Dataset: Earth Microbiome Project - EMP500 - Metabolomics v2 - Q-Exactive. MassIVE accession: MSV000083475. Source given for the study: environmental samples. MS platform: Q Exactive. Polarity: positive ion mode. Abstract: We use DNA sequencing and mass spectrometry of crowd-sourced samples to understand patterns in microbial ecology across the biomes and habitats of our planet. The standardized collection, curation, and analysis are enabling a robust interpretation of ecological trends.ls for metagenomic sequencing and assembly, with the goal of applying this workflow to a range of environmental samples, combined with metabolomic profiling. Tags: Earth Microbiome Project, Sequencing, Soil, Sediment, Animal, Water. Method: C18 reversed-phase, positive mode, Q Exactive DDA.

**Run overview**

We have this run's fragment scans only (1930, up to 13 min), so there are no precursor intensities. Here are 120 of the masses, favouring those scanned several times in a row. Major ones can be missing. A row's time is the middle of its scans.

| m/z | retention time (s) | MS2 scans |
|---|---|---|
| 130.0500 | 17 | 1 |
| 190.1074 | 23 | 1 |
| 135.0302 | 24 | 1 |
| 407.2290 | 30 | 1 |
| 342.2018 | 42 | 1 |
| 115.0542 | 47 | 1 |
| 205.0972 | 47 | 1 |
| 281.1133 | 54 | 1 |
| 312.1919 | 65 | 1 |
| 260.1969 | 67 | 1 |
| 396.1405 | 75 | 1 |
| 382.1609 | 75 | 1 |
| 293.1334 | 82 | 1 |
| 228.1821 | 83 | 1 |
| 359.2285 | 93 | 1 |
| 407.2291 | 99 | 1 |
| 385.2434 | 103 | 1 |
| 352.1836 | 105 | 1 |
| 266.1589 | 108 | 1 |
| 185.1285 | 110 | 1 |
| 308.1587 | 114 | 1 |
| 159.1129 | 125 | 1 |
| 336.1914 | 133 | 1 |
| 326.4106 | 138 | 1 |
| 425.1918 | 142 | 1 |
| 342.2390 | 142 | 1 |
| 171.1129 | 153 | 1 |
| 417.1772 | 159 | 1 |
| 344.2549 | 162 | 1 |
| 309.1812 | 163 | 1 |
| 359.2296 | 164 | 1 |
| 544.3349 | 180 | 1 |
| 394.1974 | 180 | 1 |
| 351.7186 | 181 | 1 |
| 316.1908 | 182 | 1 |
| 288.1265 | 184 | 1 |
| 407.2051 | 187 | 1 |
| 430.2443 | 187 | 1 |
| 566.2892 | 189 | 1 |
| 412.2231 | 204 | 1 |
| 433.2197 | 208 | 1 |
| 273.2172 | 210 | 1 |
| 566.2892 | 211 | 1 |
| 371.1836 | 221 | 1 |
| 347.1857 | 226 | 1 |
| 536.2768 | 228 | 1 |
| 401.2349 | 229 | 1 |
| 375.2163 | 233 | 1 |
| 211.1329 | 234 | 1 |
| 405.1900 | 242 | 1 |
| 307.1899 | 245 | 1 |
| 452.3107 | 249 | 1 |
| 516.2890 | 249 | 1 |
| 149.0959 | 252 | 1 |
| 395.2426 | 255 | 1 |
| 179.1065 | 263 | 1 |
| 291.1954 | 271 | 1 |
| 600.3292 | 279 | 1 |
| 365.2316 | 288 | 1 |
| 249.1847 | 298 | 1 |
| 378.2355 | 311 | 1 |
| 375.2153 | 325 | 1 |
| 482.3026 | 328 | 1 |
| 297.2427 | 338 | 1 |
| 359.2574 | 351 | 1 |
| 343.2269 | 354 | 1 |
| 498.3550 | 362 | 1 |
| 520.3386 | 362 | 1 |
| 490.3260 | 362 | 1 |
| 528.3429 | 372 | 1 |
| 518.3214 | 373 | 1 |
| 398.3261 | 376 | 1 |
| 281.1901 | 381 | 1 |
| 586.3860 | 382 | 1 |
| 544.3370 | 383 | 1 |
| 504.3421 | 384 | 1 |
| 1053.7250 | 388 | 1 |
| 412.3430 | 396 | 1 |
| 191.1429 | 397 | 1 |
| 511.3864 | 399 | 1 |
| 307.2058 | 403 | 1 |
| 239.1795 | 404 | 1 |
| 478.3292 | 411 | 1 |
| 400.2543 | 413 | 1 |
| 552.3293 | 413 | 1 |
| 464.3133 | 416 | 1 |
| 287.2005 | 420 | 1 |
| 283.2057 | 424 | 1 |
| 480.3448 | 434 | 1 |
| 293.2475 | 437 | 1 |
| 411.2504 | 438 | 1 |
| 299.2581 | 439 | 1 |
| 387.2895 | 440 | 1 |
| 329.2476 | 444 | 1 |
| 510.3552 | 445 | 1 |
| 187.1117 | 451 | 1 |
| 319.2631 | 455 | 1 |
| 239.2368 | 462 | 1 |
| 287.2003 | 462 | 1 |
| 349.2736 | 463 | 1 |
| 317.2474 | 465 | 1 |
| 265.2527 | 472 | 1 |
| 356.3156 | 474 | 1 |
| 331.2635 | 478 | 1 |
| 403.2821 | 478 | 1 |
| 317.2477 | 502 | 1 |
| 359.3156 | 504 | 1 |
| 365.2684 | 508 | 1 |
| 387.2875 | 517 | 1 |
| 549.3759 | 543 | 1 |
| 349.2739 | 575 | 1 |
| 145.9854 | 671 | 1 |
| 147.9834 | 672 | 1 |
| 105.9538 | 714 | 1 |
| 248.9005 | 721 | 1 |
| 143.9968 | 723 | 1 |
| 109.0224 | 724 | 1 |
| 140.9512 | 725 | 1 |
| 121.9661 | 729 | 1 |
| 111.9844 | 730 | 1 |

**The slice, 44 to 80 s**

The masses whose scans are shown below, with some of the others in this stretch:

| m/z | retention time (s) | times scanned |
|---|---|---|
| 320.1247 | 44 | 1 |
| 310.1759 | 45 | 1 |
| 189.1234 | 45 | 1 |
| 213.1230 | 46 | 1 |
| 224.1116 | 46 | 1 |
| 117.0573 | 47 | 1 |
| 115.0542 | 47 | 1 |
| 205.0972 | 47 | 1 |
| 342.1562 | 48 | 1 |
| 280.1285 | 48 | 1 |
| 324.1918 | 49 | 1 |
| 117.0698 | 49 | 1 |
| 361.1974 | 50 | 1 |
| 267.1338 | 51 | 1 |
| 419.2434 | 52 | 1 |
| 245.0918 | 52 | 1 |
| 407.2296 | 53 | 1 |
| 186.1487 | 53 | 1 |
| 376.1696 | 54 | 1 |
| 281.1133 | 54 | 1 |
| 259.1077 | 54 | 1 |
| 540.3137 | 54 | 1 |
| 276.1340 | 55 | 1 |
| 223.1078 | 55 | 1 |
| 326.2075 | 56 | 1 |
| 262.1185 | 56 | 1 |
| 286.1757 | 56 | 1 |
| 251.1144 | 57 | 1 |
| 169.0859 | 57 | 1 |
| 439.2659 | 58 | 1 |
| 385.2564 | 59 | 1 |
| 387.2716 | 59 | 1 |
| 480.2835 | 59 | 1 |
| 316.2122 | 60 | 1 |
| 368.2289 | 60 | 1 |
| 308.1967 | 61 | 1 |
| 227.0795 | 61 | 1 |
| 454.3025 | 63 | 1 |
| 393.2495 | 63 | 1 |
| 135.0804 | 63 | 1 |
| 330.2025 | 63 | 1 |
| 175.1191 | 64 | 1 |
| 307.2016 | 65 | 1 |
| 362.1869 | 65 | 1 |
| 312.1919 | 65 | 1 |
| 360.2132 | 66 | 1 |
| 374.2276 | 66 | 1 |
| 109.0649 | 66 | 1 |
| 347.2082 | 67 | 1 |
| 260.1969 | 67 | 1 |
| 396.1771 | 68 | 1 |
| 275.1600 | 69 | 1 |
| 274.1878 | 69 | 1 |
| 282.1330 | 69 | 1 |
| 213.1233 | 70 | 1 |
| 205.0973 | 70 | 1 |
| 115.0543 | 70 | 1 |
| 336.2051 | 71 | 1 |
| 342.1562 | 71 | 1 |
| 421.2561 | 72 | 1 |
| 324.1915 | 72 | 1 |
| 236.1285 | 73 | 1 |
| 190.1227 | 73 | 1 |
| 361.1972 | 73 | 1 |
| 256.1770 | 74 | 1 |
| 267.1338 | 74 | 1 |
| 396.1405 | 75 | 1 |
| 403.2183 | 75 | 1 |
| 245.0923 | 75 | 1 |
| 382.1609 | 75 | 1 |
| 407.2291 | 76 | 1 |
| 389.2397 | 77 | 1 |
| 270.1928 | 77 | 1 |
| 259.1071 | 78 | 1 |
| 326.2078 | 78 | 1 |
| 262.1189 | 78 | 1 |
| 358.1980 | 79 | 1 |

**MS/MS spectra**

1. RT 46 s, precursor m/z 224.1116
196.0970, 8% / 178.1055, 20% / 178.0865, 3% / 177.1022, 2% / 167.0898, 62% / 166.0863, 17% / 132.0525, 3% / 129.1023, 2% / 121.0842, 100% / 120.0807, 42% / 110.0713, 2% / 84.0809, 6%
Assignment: The ion is C11H15N2O3+. The selected precursor is its M+1 isotope peak.

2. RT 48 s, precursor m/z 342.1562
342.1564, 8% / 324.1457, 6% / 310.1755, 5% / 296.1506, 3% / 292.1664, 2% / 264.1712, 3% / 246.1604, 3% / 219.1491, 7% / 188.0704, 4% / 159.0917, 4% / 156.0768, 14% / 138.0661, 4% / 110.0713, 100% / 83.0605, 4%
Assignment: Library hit: His Trp from METLIN; C17H19N5O3; [M+H]+; C(c1c[nH]c2ccccc12)C(NC(=O)C(N)Cc1c[nH]cn1)C(=O)O.
Peak formulas, by exact mass:
  83.0605 = C4H7N2+ from *Cc1c[nH]cn1
  110.0713 = C5H8N3+ histidine immonium
  138.0661 = C6H8N3O+ from *C(=O)C(N)Cc1c[nH]cn1
  156.0768 = C6H10N3O2+ (C11H10N2O lost)
  159.0917 = C10H11N2+ tryptophan immonium
  188.0704 = C11H10NO2+ from *C(Cc1c[nH]c2ccccc12)C(=O)O
  296.1506 = C16H18N5O+ (CH2O2 lost)
  324.1457 = C17H18N5O2+ (H2O lost)
  342.1564 = precursor

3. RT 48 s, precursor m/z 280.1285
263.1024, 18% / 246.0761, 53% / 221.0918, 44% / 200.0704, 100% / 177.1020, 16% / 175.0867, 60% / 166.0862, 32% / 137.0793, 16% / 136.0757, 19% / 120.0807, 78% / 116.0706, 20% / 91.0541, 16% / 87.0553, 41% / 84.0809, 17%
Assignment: C13H17N3O4, seen as [M+H]+. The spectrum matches asparaginyl-phenylalanine, C(N)(=O)CC(N)C(=O)NC(Cc1ccccc1)C(=O)O (MSI level 2). Compound class: Organic acids and derivatives > Carboxylic acids and derivatives.
Peak formulas, by exact mass:
  84.0809 = C5H10N+ (C8H8N2O4 lost)
  87.0553 = C3H7N2O+ (C10H11NO3 lost)
  91.0541 = C7H7+ benzyl/tropylium
  120.0807 = C8H10N+ phenylalanine immonium
  166.0862 = C9H12NO2+ from *NC(Cc1ccccc1)C(=O)O
  175.0867 = C10H11N2O+ (C3H7NO3 lost)
  177.1020 = C10H13N2O+ (C3H5NO3 lost)
  200.0704 = C12H10NO2+
  221.0918 = C11H13N2O3+ from *C(N)C(=O)NC(Cc1ccccc1)C(=O)O
  263.1024 = C13H15N2O4+ (NH3 lost)

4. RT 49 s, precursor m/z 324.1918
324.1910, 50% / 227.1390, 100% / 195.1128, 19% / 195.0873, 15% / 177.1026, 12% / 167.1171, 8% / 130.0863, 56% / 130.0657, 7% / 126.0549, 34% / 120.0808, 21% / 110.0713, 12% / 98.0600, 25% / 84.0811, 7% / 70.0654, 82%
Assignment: The ion is C16H26N3O4+. Estimated probability 1.00.
Peak formulas, by exact mass:
  70.0654 = C4H8N+
  84.0811 = C5H10N+
  98.0600 = C5H8NO+
  110.0713 = C5H8N3+
  120.0808 = C8H10N+
  126.0549 = C6H8NO2+ (C10H18N2O2 lost)
  130.0657 = C9H8N+ (C7H18N2O4 lost)
  130.0863 = C6H12NO2+ (C10H14N2O2 lost)
  167.1171 = C9H15N2O+ (C7H11NO3 lost)
  177.1026 = C10H13N2O+ (C6H13NO3 lost)
  195.1128 = C10H15N2O2+ (C6H11NO2 lost)
  227.1390 = C11H19N2O3+ (C5H7NO lost)
  324.1910 = precursor

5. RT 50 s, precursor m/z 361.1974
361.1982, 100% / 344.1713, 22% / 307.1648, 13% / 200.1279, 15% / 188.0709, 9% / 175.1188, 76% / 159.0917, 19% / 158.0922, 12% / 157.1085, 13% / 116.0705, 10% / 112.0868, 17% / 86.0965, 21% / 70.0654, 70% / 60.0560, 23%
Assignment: Likely formula C17H24N6O3 ([M+H]+, ion C17H25N6O3+). Estimated probability 0.93. Likely class: Carboxylic acids and derivatives.
Ranked candidates for C17H24N6O3 [M+H]+:
  N=C(N)NCCCC(N)C(=O)NC(Cc1c[nH]c2ccccc12)C(=O)O: 19%
  other: 81%
Peak formulas, by exact mass:
  70.0654 = C4H8N+
  86.0965 = C5H12N+
  112.0868 = C5H10N3+
  116.0705 = C5H10NO2+
  157.1085 = C6H13N4O+
  158.0922 = C6H12N3O2+
  159.0917 = C10H11N2+
  175.1188 = C6H15N4O2+ (C11H10N2O lost)
  188.0709 = C11H10NO2+ (C6H15N5O lost)
  200.1279 = C10H18NO3+ (C7H7N5 lost)
  307.1648 = C14H21N5O3+•
  344.1713 = C17H22N5O3+ (NH3 lost)
  361.1982 = precursor

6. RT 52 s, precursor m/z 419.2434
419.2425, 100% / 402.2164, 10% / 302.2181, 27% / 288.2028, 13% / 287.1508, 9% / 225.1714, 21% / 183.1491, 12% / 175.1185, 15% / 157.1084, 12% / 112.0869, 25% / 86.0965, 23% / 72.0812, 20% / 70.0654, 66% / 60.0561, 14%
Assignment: [M+H]+ of C17H34N6O4S; a weak lead is Arg-Met-Ile, CCC(C)C(NC(=O)C(CCSC)NC(=O)C(N)CCCN=C(N)N)C(=O)O or something close to it. Estimated probability 0.51. Likely class: Polypeptides.
Peak formulas, by exact mass:
  70.0654 = C4H8N+
  72.0812 = C4H10N+
  86.0965 = C5H12N+
  112.0869 = C5H10N3+
  157.1084 = C6H13N4O+
  175.1185 = C6H15N4O2+
  183.1491 = C10H19N2O+
  225.1714 = C11H21N4O+ (C6H14N2O3S lost)
  288.2028 = C12H26N5O3+ (C5H9NOS lost)
  302.2181 = C13H28N5O3+ (C4H7NOS lost)
  402.2164 = C17H32N5O4S+ (NH3 lost)
  419.2425 = precursor

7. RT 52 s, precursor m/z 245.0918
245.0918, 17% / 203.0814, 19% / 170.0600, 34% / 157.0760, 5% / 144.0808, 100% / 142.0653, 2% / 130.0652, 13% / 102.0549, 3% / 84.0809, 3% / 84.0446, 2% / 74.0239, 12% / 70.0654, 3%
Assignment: The ion is C13H13N2O3+. Another ion of the same compound would help confirm this. Estimated probability 0.90.
Peak formulas, by exact mass:
  74.0239 = C2H4NO2+ (C11H9NO lost)
  130.0652 = C9H8N+ (C4H5NO3 lost)
  144.0808 = C10H10N+ (C3H3NO3 lost)
  157.0760 = C10H9N2+ (C3H4O3 lost)
  170.0600 = C11H8NO+ (C2H5NO2 lost)
  203.0814 = C11H11N2O2+ (C2H2O lost)
  245.0918 = precursor

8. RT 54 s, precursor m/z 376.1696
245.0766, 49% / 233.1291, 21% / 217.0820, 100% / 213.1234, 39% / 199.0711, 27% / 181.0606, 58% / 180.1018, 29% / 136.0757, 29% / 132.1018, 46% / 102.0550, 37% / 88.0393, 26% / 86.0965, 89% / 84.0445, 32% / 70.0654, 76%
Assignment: Likely formula C15H25N3O8 ([M+H]+, ion C15H26N3O8+). Estimated probability 0.94.
Ranked candidates for C15H25N3O8 [M+H]+:
  Asp-Glu-Ile, CCC(C)C(NC(=O)C(CCC(=O)O)NC(=O)C(N)CC(=O)O)C(=O)O: 9%
  Asp-Glu-Leu, CC(C)CC(NC(=O)C(CCC(=O)O)NC(=O)C(N)CC(=O)O)C(=O)O: 8%
  other: 83%
Peak formulas, by exact mass:
  70.0654 = C4H8N+
  84.0445 = C4H6NO+
  86.0965 = C5H12N+
  88.0393 = C3H6NO2+
  102.0550 = C4H8NO2+
  132.1018 = C6H14NO2+
  136.0757 = C8H10NO+
  180.1018 = C10H14NO2+ (C5H12N2O6 lost)
  181.0606 = C8H9N2O3+ (C7H17NO5 lost)
  199.0711 = C8H11N2O4+ (C7H15NO4 lost)
  213.1234 = C10H17N2O3+ (C5H9NO5 lost)
  217.0820 = C8H13N2O5+ (C7H13NO3 lost)
  233.1291 = C13H17N2O2+
  245.0766 = C9H13N2O6+ (C6H13NO2 lost)

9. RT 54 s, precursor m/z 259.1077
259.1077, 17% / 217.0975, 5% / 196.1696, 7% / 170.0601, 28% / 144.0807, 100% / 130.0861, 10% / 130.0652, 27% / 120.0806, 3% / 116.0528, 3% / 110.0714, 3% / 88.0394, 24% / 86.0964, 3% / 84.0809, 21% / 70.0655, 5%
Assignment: The ion is C14H15N2O3+. Estimated probability 0.99.
Peak formulas, by exact mass:
  70.0655 = C4H8N+ (C10H7NO3 lost)
  84.0809 = C5H10N+ (C9H5NO3 lost)
  88.0394 = C3H6NO2+ (C11H9NO lost)
  130.0652 = C9H8N+ (C5H7NO3 lost)
  144.0807 = C10H10N+ (C4H5NO3 lost)
  170.0601 = C11H8NO+ (C3H7NO2 lost)
  217.0975 = C12H13N2O2+ (C2H2O lost)
  259.1077 = precursor

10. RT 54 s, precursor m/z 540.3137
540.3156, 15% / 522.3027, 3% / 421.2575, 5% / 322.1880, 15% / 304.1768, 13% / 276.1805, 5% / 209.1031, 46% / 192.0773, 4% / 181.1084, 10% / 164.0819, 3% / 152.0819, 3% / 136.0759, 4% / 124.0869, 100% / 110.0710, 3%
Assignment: Likely formula C24H41N7O7 ([M+H]+, ion C24H42N7O7+). Estimated probability 0.90. Likely class: Polypeptides.
Peak formulas, by exact mass:
  124.0869 = C6H10N3+
  136.0759 = C8H10NO+
  181.1084 = C8H13N4O+
  192.0773 = C9H10N3O2+
  209.1031 = C9H13N4O2+
  276.1805 = C13H26NO5+
  304.1768 = C15H22N5O2+
  322.1880 = C15H24N5O3+
  540.3156 = precursor

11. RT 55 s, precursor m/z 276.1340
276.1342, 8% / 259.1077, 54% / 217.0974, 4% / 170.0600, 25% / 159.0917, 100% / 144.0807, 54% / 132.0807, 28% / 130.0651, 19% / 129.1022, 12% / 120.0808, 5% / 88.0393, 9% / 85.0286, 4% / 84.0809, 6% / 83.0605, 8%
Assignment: [M+H]+ of C14H17N3O3; probably tryptophylalanine, CC(NC(=O)C(N)Cc1c[nH]c2ccccc12)C(=O)O or a near isomer. Estimated probability 0.74. Likely class: Carboxylic acids and derivatives.
Peak formulas, by exact mass:
  83.0605 = C4H7N2+ (C10H11NO3 lost)
  84.0809 = C5H10N+ (C9H8N2O3 lost)
  88.0393 = C3H6NO2+ (C11H12N2O lost)
  120.0808 = C8H10N+ (C6H8N2O3 lost)
  129.1022 = C6H13N2O+ (C8H5NO2 lost)
  130.0651 = C9H8N+ (C5H10N2O3 lost)
  132.0807 = C9H10N+ (C5H8N2O3 lost)
  144.0807 = C10H10N+ (C4H8N2O3 lost)
  159.0917 = C10H11N2+ (C4H7NO3 lost)
  170.0600 = C11H8NO+ (C3H10N2O2 lost)
  259.1077 = C14H15N2O3+ (NH3 lost)
  276.1342 = precursor

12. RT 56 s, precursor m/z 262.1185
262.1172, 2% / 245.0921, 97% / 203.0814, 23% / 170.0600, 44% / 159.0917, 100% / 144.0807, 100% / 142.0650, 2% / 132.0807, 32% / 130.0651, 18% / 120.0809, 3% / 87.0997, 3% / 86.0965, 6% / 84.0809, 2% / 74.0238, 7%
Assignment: Trp-gly, C13H15N3O3, [M+H]+, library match (level 2). SMILES NC(Cc1c[nH]c2ccccc12)C(=O)NCC(=O)O. Compound class: Carboxylic acids and derivatives.
Peak formulas, by exact mass:
  74.0238 = C2H4NO2+ (C11H12N2O lost)
  130.0651 = C9H8N+ indolylmethyl (quinolinium)
  132.0807 = C9H10N+ from *Cc1c[nH]c2ccccc12
  142.0650 = C10H8N+ (C3H8N2O3 lost)
  144.0807 = C10H10N+ (C3H6N2O3 lost)
  159.0917 = C10H11N2+ tryptophan immonium
  170.0600 = C11H8NO+ (C2H8N2O2 lost)
  203.0814 = C11H11N2O2+ (C2H5NO lost)
  245.0921 = C13H13N2O3+ (NH3 lost)
  262.1172 = precursor

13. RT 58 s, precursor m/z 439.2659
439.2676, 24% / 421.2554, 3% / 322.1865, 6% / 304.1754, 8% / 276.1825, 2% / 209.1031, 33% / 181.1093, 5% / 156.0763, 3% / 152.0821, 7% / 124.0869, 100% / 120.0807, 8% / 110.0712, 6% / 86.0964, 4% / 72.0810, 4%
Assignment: Likely formula C20H34N6O5 ([M+H]+, ion C20H35N6O5+). Estimated probability 0.97. Likely class: Polypeptides.
Peak formulas, by exact mass:
  72.0810 = C4H10N+
  86.0964 = C5H12N+
  110.0712 = C5H8N3+
  120.0807 = C8H10N+
  124.0869 = C6H10N3+
  152.0821 = C7H10N3O+
  209.1031 = C9H13N4O2+
  322.1865 = C15H24N5O3+ (C5H11NO2 lost)
  439.2676 = precursor

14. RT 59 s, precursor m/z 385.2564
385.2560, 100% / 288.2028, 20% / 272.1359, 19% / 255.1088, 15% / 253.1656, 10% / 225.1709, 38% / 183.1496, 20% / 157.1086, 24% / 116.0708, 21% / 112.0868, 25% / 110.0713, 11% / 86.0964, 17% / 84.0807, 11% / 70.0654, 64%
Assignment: Likely formula C17H32N6O4 ([M+H]+, ion C17H33N6O4+). Estimated probability 0.96. Likely class: Carboxylic acids and derivatives.
Peak formulas, by exact mass:
  70.0654 = C4H8N+
  84.0807 = C5H10N+
  86.0964 = C5H12N+
  110.0713 = C5H8N3+
  112.0868 = C5H10N3+
  116.0708 = C5H10NO2+
  157.1086 = C6H13N4O+
  183.1496 = C10H19N2O+
  225.1709 = C11H21N4O+ (C6H12N2O3 lost)
  253.1656 = C12H21N4O2+ (C5H12N2O2 lost)
  255.1088 = C10H15N4O4+ (C7H18N2 lost)
  272.1359 = C10H18N5O4+ (C7H15N lost)
  288.2028 = C12H26N5O3+ (C5H7NO lost)
  385.2560 = precursor

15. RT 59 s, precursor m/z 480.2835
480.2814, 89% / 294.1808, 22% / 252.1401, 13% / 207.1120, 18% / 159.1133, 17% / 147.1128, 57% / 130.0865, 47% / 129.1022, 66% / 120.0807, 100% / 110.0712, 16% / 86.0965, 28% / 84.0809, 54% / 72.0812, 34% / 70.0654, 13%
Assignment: By mass alone: 159.1133 C7H15N2O2+, 147.1128 C6H15N2O2+, 130.0865 C6H12NO2+, 129.1022 C6H13N2O+, 120.0807 C8H10N+, 110.0712 C5H8N3+, 86.0965 C5H12N+, 84.0809 C5H10N+, 72.0812 C4H10N+, 70.0654 C4H8N+. Commonly read as 120.0807 (phenylalanine immonium), 110.0712 (histidine immonium), 86.0965 (leucine or isoleucine immonium), though other structures fit. Candidate ion formulas, none certain: C26H39N3NaO4+ 0.10.

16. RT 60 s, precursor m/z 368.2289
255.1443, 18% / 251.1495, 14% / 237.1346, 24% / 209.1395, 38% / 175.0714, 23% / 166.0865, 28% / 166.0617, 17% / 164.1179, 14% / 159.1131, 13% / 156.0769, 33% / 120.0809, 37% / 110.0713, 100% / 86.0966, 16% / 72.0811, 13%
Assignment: Likely formula C17H29N5O4 ([M+H]+, ion C17H30N5O4+). Estimated probability 0.98.
Peak formulas, by exact mass:
  72.0811 = C4H10N+
  86.0966 = C5H12N+
  110.0713 = C5H8N3+
  120.0809 = C8H10N+
  156.0769 = C6H10N3O2+
  159.1131 = C7H15N2O2+
  164.1179 = C9H14N3+
  166.0617 = C7H8N3O2+
  166.0865 = C9H12NO2+
  175.0714 = C6H11N2O4+ (C11H19N3 lost)
  209.1395 = C10H17N4O+ (C7H13NO3 lost)
  237.1346 = C11H17N4O2+ (C6H13NO2 lost)
  251.1495 = C12H19N4O2+ (C5H11NO2 lost)
  255.1443 = C11H19N4O3+ (C6H11NO lost)

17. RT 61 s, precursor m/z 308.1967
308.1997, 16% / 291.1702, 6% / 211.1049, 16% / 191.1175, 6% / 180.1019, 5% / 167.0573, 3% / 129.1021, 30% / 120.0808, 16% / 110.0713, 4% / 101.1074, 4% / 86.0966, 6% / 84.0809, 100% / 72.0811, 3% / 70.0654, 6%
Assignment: The ion is C16H26N3O3+. Estimated probability 1.00. Likely class: Carboxylic acids and derivatives.
Peak formulas, by exact mass:
  70.0654 = C4H8N+
  84.0809 = C5H10N+
  86.0966 = C5H12N+
  110.0713 = C5H8N3+ (C11H18O3 lost)
  120.0808 = C8H10N+ (C8H16N2O3 lost)
  129.1021 = C6H13N2O+ (C10H13NO2 lost)
  180.1019 = C10H14NO2+ (C6H12N2O lost)
  191.1175 = C11H15N2O+ (C5H11NO2 lost)
  291.1702 = C16H23N2O3+ (NH3 lost)
  308.1997 = precursor

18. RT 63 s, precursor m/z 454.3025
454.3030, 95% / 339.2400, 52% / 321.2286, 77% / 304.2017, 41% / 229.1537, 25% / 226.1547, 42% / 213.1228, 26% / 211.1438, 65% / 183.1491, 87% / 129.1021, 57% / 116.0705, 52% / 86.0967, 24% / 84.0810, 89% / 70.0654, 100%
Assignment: Likely formula C22H39N5O5 ([M+H]+, ion C22H40N5O5+). Estimated probability 0.97. Likely class: Polypeptides.
Ranked candidates for C22H39N5O5 [M+H]+:
  CC(C)CC(NC(=O)C1CCCN1C(=O)C(N)CCCCN)C(=O)N1CCCC1C(=O)O (in silico): 7%
  CCC(C)C(NC(=O)C1CCCN1C(=O)C(N)CCCCN)C(=O)N1CCCC1C(=O)O (in silico): 5%
  other: 88%
Peak formulas, by exact mass:
  70.0654 = C4H8N+
  84.0810 = C5H10N+
  86.0967 = C5H12N+
  116.0705 = C5H10NO2+
  129.1021 = C6H13N2O+
  183.1491 = C10H19N2O+
  211.1438 = C11H19N2O2+
  213.1228 = C10H17N2O3+
  226.1547 = C11H20N3O2+
  304.2017 = C17H26N3O2+ (C5H14N2O3 lost)
  321.2286 = C17H29N4O2+ (C5H11NO3 lost)
  339.2400 = C17H31N4O3+ (C5H9NO2 lost)
  454.3030 = precursor

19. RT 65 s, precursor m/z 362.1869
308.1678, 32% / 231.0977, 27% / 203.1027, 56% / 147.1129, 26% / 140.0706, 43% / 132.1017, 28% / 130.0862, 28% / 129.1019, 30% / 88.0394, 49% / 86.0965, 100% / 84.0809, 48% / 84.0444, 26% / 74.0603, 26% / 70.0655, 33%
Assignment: By mass alone: 147.1129 C6H15N2O2+, 140.0706 C7H10NO2+, 132.1017 C6H14NO2+, 130.0862 C6H12NO2+, 129.1019 C6H13N2O+, 88.0394 C3H6NO2+, 86.0965 C5H12N+, 84.0809 C5H10N+, 84.0444 C4H6NO+, 74.0603 C3H8NO+, 70.0655 C4H8N+. Commonly read as 86.0965 (leucine or isoleucine immonium), 84.0809 (lysine or pipecolate immonium), 84.0444 (glutamate or glutamine fragment), though other structures fit.

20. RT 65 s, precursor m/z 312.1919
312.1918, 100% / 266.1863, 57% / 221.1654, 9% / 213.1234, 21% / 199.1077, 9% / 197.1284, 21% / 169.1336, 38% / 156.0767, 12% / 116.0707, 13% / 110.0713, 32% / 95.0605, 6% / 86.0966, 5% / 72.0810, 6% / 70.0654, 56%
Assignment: [M+H]+ of C15H25N3O4; probably Val-pro-pro, CC(C)C(N)C(=O)N1CCCC1C(=O)N1CCCC1C(=O)O or a near isomer. Estimated probability 0.86. Likely class: Polypeptides. A better scan would help confirm this.
Peak formulas, by exact mass:
  70.0654 = C4H8N+
  72.0810 = C4H10N+
  86.0966 = C5H12N+
  95.0605 = C5H7N2+
  110.0713 = C5H8N3+
  116.0707 = C5H10NO2+ (C10H16N2O2 lost)
  156.0767 = C6H10N3O2+ (C9H16O2 lost)
  169.1336 = C9H17N2O+ (C6H9NO3 lost)
  197.1284 = C10H17N2O2+ (C5H9NO2 lost)
  199.1077 = C9H15N2O3+ (C6H11NO lost)
  213.1234 = C10H17N2O3+ (C5H9NO lost)
  221.1654 = C13H21N2O+ (C2H5NO3 lost)
  266.1863 = C14H24N3O2+ (CH2O2 lost)
  312.1918 = precursor

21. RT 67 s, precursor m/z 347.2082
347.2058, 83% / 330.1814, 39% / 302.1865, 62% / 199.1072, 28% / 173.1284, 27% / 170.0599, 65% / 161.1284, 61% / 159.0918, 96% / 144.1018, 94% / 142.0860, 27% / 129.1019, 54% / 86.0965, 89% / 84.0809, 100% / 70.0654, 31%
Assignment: Ion C18H27N4O3+; neutral C18H26N4O3, RDBE 8; structure open.
Peak formulas, by exact mass:
  70.0654 = C4H8N+
  84.0809 = C5H10N+
  86.0965 = C5H12N+
  129.1019 = C6H13N2O+
  142.0860 = C7H12NO2+
  144.1018 = C7H14NO2+
  159.0918 = C10H11N2+ (C8H16N2O3 lost)
  161.1284 = C7H17N2O2+ (C11H10N2O lost)
  170.0599 = C11H8NO+ (C7H19N3O2 lost)
  173.1284 = C8H17N2O2+ (C10H10N2O lost)
  199.1072 = C9H15N2O3+ (C9H12N2 lost)
  302.1865 = C17H24N3O2+ (CH3NO lost)
  330.1814 = C18H24N3O3+ (NH3 lost)
  347.2058 = precursor

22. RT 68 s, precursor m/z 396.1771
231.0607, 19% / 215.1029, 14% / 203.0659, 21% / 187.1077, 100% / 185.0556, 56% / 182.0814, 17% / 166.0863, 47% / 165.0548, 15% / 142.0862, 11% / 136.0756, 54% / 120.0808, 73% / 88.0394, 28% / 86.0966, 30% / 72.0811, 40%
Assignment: [M+H]+ of C18H25N3O7; a weak lead is Asp-Val-Tyr, CC(C)C(NC(=O)C(N)CC(=O)O)C(=O)NC(Cc1ccc(O)cc1)C(=O)O or something close to it. Estimated probability 0.57. Likely class: Polypeptides.
Peak formulas, by exact mass:
  72.0811 = C4H10N+
  86.0966 = C5H12N+
  88.0394 = C3H6NO2+
  120.0808 = C8H10N+
  136.0756 = C8H10NO+
  142.0862 = C7H12NO2+
  165.0548 = C9H9O3+
  166.0863 = C9H12NO2+
  182.0814 = C9H12NO3+
  185.0556 = C7H9N2O4+
  187.1077 = C8H15N2O3+
  203.0659 = C7H11N2O5+ (C11H15NO2 lost)
  215.1029 = C9H15N2O4+ (C9H11NO3 lost)
  231.0607 = C8H11N2O6+ (C10H15NO lost)

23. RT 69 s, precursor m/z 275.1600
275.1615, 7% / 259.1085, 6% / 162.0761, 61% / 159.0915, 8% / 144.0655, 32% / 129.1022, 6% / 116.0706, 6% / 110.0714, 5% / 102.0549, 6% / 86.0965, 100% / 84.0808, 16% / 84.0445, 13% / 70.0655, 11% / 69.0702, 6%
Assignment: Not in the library, but it fragments like Leu-Glu (CC(C)CC(N)C(=O)NC(CCC(=O)O)C(=O)O) offset by +14.0157 = +CH2. 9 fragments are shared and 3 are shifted. Likely C12H22N2O5, observed as [M+H]+. The scaffold is a hypothesis.
Peak formulas, by exact mass:
  69.0702 = C5H9+
  70.0655 = C4H8N+
  84.0445 = C4H6NO+ (C8H17NO4 lost)
  84.0808 = C5H10N+ (C7H13NO5 lost)
  86.0965 = C5H12N+ (C7H11NO5 lost)
  102.0549 = C4H8NO2+ (C8H15NO3 lost)
  116.0706 = C5H10NO2+ (C7H13NO3 lost)
  129.1022 = C6H13N2O+ (C6H10O4 lost)
  144.0655 = C6H10NO3+ (C6H13NO2 lost)
  162.0761 = C6H12NO4+ (C6H11NO lost)
  275.1615 = precursor

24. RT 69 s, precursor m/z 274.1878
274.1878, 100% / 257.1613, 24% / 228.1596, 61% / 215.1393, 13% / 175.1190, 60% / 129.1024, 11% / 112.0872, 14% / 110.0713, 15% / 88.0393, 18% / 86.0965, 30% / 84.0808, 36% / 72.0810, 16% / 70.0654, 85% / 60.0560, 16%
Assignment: The ion is C11H24N5O3+. Estimated probability 0.98. Likely class: Carboxylic acids and derivatives.
Peak formulas, by exact mass:
  70.0654 = C4H8N+
  72.0810 = C4H10N+
  84.0808 = C5H10N+ (C6H14N4O3 lost)
  86.0965 = C5H12N+ (C6H12N4O3 lost)
  88.0393 = C3H6NO2+ (C8H18N4O lost)
  110.0713 = C5H8N3+ (C6H16N2O3 lost)
  112.0872 = C5H10N3+ (C6H14N2O3 lost)
  129.1024 = C6H13N2O+ (C5H11N3O2 lost)
  175.1190 = C6H15N4O2+ (C5H9NO lost)
  215.1393 = C10H19N2O3+ (CH5N3 lost)
  257.1613 = C11H21N4O3+ (NH3 lost)
  274.1878 = precursor

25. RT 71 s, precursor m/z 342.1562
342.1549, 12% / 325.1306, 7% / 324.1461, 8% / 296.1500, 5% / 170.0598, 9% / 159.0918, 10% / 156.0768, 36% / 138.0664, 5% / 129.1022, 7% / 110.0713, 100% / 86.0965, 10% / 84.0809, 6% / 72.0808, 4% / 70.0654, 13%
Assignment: The ion is C17H20N5O3+. Estimated probability 0.99.
Peak formulas, by exact mass:
  70.0654 = C4H8N+
  72.0808 = C4H10N+
  84.0809 = C5H10N+
  86.0965 = C5H12N+
  110.0713 = C5H8N3+
  129.1022 = C6H13N2O+
  138.0664 = C6H8N3O+
  156.0768 = C6H10N3O2+ (C11H10N2O lost)
  159.0918 = C10H11N2+ (C7H9N3O3 lost)
  170.0598 = C11H8NO+ (C6H12N4O2 lost)
  296.1500 = C16H18N5O+ (CH2O2 lost)
  324.1461 = C17H18N5O2+ (H2O lost)
  325.1306 = C17H17N4O3+ (NH3 lost)
  342.1549 = precursor

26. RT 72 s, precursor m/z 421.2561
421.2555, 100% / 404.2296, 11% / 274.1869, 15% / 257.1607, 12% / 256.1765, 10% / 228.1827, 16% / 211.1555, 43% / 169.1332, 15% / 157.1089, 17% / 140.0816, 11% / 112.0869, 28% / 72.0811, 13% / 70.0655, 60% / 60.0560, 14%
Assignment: Likely formula C20H32N6O4 ([M+H]+, ion C20H33N6O4+). Estimated probability 0.99. Likely class: Polypeptides.
Ranked candidates for C20H32N6O4 [M+H]+:
  Arg-Val-Phe, CC(C)C(NC(=O)C(N)CCCN=C(N)N)C(=O)NC(Cc1ccccc1)C(=O)O: 49%
  other: 51%
Peak formulas, by exact mass:
  70.0655 = C4H8N+
  72.0811 = C4H10N+
  112.0869 = C5H10N3+
  140.0816 = C6H10N3O+
  157.1089 = C6H13N4O+
  169.1332 = C9H17N2O+
  211.1555 = C10H19N4O+
  228.1827 = C10H22N5O+ (C10H11NO3 lost)
  256.1765 = C11H22N5O2+ (C9H11NO2 lost)
  257.1607 = C11H21N4O3+ (C9H12N2O lost)
  274.1869 = C11H24N5O3+ (C9H9NO lost)
  404.2296 = C20H30N5O4+ (NH3 lost)
  421.2555 = precursor

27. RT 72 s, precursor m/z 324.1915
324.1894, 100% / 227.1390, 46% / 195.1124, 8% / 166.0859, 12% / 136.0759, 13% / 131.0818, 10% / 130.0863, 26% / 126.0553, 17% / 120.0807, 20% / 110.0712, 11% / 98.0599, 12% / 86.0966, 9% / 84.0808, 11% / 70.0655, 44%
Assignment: Candidate ion formulas, none certain: C16H26N3O4+ 0.72. Top candidate: [M+H]+ of C16H25N3O4. Under C16H26N3O4+: fragment formulas: 227.1390 C11H19N2O3+, 195.1124 C10H15N2O2+, 166.0859 C9H12NO2+, 136.0759 C8H10NO+, 131.0818 C5H11N2O2+, 130.0863 C6H12NO2+, 126.0553 C6H8NO2+, 120.0807 C8H10N+, 110.0712 C5H8N3+, 98.0599 C5H8NO+, 86.0966 C5H12N+, 84.0808 C5H10N+, 70.0655 C4H8N+. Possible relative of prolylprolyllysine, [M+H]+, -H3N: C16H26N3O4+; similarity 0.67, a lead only.

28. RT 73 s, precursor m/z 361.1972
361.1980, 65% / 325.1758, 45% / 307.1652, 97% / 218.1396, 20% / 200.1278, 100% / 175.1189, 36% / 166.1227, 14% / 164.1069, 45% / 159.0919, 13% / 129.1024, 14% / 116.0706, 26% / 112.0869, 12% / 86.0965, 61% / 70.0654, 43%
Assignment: Likely formula C16H28N2O7 ([M+H]+, ion C16H29N2O7+). Estimated probability 0.86. Likely class: Carboxylic acids and derivatives.
Peak formulas, by exact mass:
  70.0654 = C4H8N+
  86.0965 = C5H12N+
  116.0706 = C5H10NO2+
  129.1024 = C6H13N2O+
  159.0919 = C10H11N2+
  164.1069 = C10H14NO+ (C6H15NO6 lost)
  166.1227 = C10H16NO+ (C6H13NO6 lost)
  200.1278 = C10H18NO3+ (C6H11NO4 lost)
  218.1396 = C10H20NO4+ (C6H9NO3 lost)
  307.1652 = C16H23N2O4+ (3 H2O lost)
  325.1758 = C16H25N2O5+ (2 H2O lost)
  361.1980 = precursor

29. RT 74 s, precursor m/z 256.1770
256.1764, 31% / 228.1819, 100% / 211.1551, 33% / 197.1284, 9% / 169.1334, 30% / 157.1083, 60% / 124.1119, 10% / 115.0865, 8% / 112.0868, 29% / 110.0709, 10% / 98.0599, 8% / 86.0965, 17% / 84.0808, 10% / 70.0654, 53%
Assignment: Tentative composition C11H22N5O2+. Estimated probability 0.66.
Peak formulas, by exact mass:
  70.0654 = C4H8N+ (C7H14N4O2 lost)
  84.0808 = C5H10N+ (C6H12N4O2 lost)
  86.0965 = C5H12N+ (C6H10N4O2 lost)
  98.0599 = C5H8NO+ (C6H14N4O lost)
  110.0709 = C5H8N3+ (C6H14N2O2 lost)
  112.0868 = C5H10N3+ (C6H12N2O2 lost)
  115.0865 = C5H11N2O+ (C6H11N3O lost)
  124.1119 = C8H14N+ (C3H8N4O2 lost)
  157.1083 = C6H13N4O+ (C5H9NO lost)
  169.1334 = C9H17N2O+ (C2H5N3O lost)
  197.1284 = C10H17N2O2+ (CH5N3 lost)
  211.1551 = C10H19N4O+ (CH3NO lost)
  228.1819 = C10H22N5O+ (CO lost)
  256.1764 = precursor

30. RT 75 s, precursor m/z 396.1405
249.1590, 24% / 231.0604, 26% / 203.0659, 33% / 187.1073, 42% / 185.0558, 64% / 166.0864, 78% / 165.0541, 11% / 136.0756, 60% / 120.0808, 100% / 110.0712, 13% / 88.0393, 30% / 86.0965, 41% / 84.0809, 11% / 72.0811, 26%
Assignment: Likely formula C17H21N3O8 ([M+H]+, ion C17H22N3O8+). Estimated probability 0.97.
Ranked candidates for C17H21N3O8 [M+H]+:
  Asp-Asp-Phe, NC(CC(=O)O)C(=O)NC(CC(=O)O)C(=O)NC(Cc1ccccc1)C(=O)O: 44%
  other: 56%
Peak formulas, by exact mass:
  72.0811 = C4H10N+
  84.0809 = C5H10N+
  86.0965 = C5H12N+
  88.0393 = C3H6NO2+
  110.0712 = C5H8N3+
  120.0808 = C8H10N+
  136.0756 = C8H10NO+
  165.0541 = C9H9O3+
  166.0864 = C9H12NO2+
  185.0558 = C7H9N2O4+
  187.1073 = C8H15N2O3+
  203.0659 = C7H11N2O5+ (C10H11NO3 lost)
  231.0604 = C8H11N2O6+ (C9H11NO2 lost)
  249.1590 = C14H21N2O2+ (C3HNO6 lost)

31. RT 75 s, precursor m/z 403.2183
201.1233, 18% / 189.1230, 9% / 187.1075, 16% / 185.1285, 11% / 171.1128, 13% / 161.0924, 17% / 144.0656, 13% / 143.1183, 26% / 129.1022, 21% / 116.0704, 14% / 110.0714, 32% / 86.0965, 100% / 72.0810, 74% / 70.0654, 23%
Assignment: Likely formula C17H30N4O7 ([M+H]+, ion C17H31N4O7+). Estimated probability 0.93.
Ranked candidates for C17H30N4O7 [M+H]+:
  CC(C)CC(NC(=O)CN)C(=O)NC(C(=O)NC(CC(=O)O)C(=O)O)C(C)C (in silico): 7%
  CCC(C)C(NC(=O)CN)C(=O)NC(C(=O)NC(CC(=O)O)C(=O)O)C(C)C (in silico): 4%
  other: 89%
Peak formulas, by exact mass:
  70.0654 = C4H8N+
  72.0810 = C4H10N+
  86.0965 = C5H12N+
  110.0714 = C5H8N3+
  116.0704 = C5H10NO2+
  129.1022 = C6H13N2O+
  143.1183 = C7H15N2O+
  144.0656 = C6H10NO3+
  161.0924 = C6H13N2O3+
  171.1128 = C8H15N2O2+
  185.1285 = C9H17N2O2+
  187.1075 = C8H15N2O3+
  189.1230 = C8H17N2O3+
  201.1233 = C9H17N2O3+

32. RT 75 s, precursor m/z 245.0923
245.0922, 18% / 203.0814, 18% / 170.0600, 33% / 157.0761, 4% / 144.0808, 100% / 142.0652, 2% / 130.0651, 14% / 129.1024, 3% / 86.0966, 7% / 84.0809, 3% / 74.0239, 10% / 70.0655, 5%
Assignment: Tentative composition C13H13N2O3+. Another ion of the same compound would help confirm this. Estimated probability 0.77.
Peak formulas, by exact mass:
  70.0655 = C4H8N+ (C9H5NO3 lost)
  74.0239 = C2H4NO2+ (C11H9NO lost)
  130.0651 = C9H8N+ (C4H5NO3 lost)
  144.0808 = C10H10N+ (C3H3NO3 lost)
  170.0600 = C11H8NO+ (C2H5NO2 lost)
  203.0814 = C11H11N2O2+ (C2H2O lost)
  245.0922 = precursor

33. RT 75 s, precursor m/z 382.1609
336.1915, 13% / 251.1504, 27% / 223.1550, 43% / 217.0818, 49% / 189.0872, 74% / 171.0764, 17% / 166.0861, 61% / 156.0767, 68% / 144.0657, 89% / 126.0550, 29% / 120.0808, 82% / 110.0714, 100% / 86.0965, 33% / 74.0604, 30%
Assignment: Likely formula C17H23N3O7 ([M+H]+, ion C17H24N3O7+). Estimated probability 0.95.
Ranked candidates for C17H23N3O7 [M+H]+:
  Asp-Thr-Phe, CC(O)C(NC(=O)C(N)CC(=O)O)C(=O)NC(Cc1ccccc1)C(=O)O: 9%
  Ser-Glu-Phe, NC(CO)C(=O)NC(CCC(=O)O)C(=O)NC(Cc1ccccc1)C(=O)O: 7%
  Glu-Ser-Phe, NC(CCC(=O)O)C(=O)NC(CO)C(=O)NC(Cc1ccccc1)C(=O)O: 4%
  other: 80%
Peak formulas, by exact mass:
  74.0604 = C3H8NO+
  86.0965 = C5H12N+
  110.0714 = C5H8N3+
  120.0808 = C8H10N+
  126.0550 = C6H8NO2+
  144.0657 = C6H10NO3+
  156.0767 = C6H10N3O2+
  166.0861 = C9H12NO2+
  171.0764 = C7H11N2O3+
  189.0872 = C7H13N2O4+ (C10H11NO3 lost)
  217.0818 = C8H13N2O5+ (C9H11NO2 lost)

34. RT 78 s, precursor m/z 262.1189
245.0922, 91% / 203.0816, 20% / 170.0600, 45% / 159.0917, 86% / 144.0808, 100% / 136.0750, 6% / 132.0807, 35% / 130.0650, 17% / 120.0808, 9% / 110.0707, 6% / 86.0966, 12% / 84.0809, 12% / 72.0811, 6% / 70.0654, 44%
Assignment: C13H15N3O3, [M+H]+: Trp-gly or an isomer (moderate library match). c1ccc2c(CC(N)C(=O)NCC(=O)O)c[nH]c2c1. Compound class: Organic acids and derivatives > Carboxylic acids and derivatives.
Peak formulas, by exact mass:
  130.0650 = C9H8N+ (C4H8N2O3 lost)
  132.0807 = C9H10N+ (C4H6N2O3 lost)
  144.0808 = C10H10N+ (C3H6N2O3 lost)
  159.0917 = C10H11N2+ (C3H5NO3 lost)
  170.0600 = C11H8NO+ (C2H8N2O2 lost)
  203.0816 = C11H11N2O2+ (C2H5NO lost)
  245.0922 = C13H13N2O3+ (NH3 lost)

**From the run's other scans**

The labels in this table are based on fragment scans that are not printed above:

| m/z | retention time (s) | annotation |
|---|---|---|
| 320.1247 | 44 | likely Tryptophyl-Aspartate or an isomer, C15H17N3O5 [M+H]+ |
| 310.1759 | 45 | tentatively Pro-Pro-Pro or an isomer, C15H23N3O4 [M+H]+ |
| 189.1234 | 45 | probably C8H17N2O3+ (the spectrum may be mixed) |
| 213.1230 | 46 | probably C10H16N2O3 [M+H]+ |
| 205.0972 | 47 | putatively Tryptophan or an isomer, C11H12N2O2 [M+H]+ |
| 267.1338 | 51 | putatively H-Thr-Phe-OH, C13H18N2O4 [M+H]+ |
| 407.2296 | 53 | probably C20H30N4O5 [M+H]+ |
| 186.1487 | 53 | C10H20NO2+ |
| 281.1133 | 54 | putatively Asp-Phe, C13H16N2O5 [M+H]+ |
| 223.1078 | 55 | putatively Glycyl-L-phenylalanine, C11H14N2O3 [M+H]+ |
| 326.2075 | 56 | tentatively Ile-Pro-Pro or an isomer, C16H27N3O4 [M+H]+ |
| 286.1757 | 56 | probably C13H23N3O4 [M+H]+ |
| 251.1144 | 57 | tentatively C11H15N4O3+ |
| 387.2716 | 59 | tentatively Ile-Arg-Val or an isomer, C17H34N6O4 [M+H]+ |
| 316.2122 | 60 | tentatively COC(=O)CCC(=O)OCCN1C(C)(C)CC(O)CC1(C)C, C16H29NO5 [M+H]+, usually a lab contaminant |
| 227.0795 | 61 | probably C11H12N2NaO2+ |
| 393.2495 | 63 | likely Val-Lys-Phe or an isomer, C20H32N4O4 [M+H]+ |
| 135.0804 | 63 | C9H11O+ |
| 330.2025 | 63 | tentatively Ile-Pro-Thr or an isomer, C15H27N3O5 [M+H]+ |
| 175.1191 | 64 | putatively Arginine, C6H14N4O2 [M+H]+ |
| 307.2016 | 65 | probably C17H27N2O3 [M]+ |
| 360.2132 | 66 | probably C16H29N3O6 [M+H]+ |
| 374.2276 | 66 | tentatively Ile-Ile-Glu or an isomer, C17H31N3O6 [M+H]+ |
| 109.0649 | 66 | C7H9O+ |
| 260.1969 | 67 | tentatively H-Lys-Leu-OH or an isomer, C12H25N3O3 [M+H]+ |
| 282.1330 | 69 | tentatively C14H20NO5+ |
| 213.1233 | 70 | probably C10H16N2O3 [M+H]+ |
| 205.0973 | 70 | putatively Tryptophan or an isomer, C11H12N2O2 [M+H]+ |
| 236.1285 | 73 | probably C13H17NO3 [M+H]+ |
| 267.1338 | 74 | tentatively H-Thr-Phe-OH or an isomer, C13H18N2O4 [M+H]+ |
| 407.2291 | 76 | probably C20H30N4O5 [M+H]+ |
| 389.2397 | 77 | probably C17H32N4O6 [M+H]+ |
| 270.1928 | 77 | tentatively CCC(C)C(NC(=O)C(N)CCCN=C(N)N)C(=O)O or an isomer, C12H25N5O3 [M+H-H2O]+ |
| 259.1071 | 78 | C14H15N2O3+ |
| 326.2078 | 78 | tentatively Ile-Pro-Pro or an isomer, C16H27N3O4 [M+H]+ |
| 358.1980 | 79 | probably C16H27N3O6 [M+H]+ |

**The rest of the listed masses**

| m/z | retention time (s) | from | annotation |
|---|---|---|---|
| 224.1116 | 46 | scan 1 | perhaps an isotope peak of C11H15N2O3+ |
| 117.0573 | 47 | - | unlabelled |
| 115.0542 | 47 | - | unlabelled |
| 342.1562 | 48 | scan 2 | putatively His Trp from METLIN, C17H19N5O3 [M+H]+ |
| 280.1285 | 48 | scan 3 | putatively asparaginyl-phenylalanine, C13H17N3O4 [M+H]+ |
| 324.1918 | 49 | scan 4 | C16H26N3O4+ |
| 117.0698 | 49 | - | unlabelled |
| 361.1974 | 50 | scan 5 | probably C17H24N6O3 [M+H]+ |
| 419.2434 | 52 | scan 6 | tentatively Arg-Met-Ile or an isomer, C17H34N6O4S [M+H]+ |
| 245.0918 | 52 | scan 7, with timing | probably [M+H-NH3]+ of the molecule that gives 262.1185 (putatively Trp-gly) |
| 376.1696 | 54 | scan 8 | probably C15H25N3O8 [M+H]+ |
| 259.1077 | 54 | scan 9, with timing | probably [M+H-NH3]+ of the molecule that gives 276.1340 (likely tryptophylalanine or an isomer) |
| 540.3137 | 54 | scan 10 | probably C24H41N7O7 [M+H]+ |
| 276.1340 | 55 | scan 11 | likely tryptophylalanine or an isomer, C14H17N3O3 [M+H]+ |
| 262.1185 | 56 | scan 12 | putatively Trp-gly, C13H15N3O3 [M+H]+ |
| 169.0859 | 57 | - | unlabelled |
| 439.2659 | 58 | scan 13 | probably C20H34N6O5 [M+H]+ |
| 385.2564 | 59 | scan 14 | probably C17H32N6O4 [M+H]+ |
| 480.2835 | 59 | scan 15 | unlabelled |
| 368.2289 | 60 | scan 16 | probably C17H29N5O4 [M+H]+ |
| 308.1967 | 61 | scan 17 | C16H26N3O3+ |
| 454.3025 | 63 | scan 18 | probably C22H39N5O5 [M+H]+ |
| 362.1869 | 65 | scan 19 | unlabelled |
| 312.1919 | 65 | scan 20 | likely Val-pro-pro or an isomer, C15H25N3O4 [M+H]+ |
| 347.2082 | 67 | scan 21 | C18H27N4O3+ |
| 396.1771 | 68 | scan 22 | tentatively Asp-Val-Tyr or an isomer, C18H25N3O7 [M+H]+ |
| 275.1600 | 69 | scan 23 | probably C12H22N2O5 [M+H]+ |
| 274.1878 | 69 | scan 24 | C11H24N5O3+ |
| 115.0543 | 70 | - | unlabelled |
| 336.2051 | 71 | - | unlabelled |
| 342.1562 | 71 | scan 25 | C17H20N5O3+ |
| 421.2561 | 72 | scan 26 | probably C20H32N6O4 [M+H]+ |
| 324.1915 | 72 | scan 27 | unlabelled |
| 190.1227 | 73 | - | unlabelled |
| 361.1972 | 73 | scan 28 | probably C16H28N2O7 [M+H]+ |
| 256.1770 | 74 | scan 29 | tentatively C11H22N5O2+ |
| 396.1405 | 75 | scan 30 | probably C17H21N3O8 [M+H]+ |
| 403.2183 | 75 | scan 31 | probably C17H30N4O7 [M+H]+ |
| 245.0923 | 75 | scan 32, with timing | probably [M+H-NH3]+ of the molecule that gives 262.1189 (tentatively Trp-gly or an isomer) |
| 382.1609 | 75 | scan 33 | probably C17H23N3O7 [M+H]+ |
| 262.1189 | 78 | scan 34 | tentatively Trp-gly or an isomer, C13H15N3O3 [M+H]+ |

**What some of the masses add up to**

- At 55 s, 2 masses probably come from one molecule, likely tryptophylalanine or an isomer (C14H17N3O3): 276.1340 [M+H]+ and 259.1077 [M+H-NH3]+.
- At 56 s, 2 masses probably come from one molecule, putatively Trp-gly (C13H15N3O3): 262.1185 [M+H]+ and 245.0918 [M+H-NH3]+.
- At 78 s, 2 masses probably come from one molecule, tentatively Trp-gly or an isomer (C13H15N3O3): 262.1189 [M+H]+ and 245.0923 [M+H-NH3]+.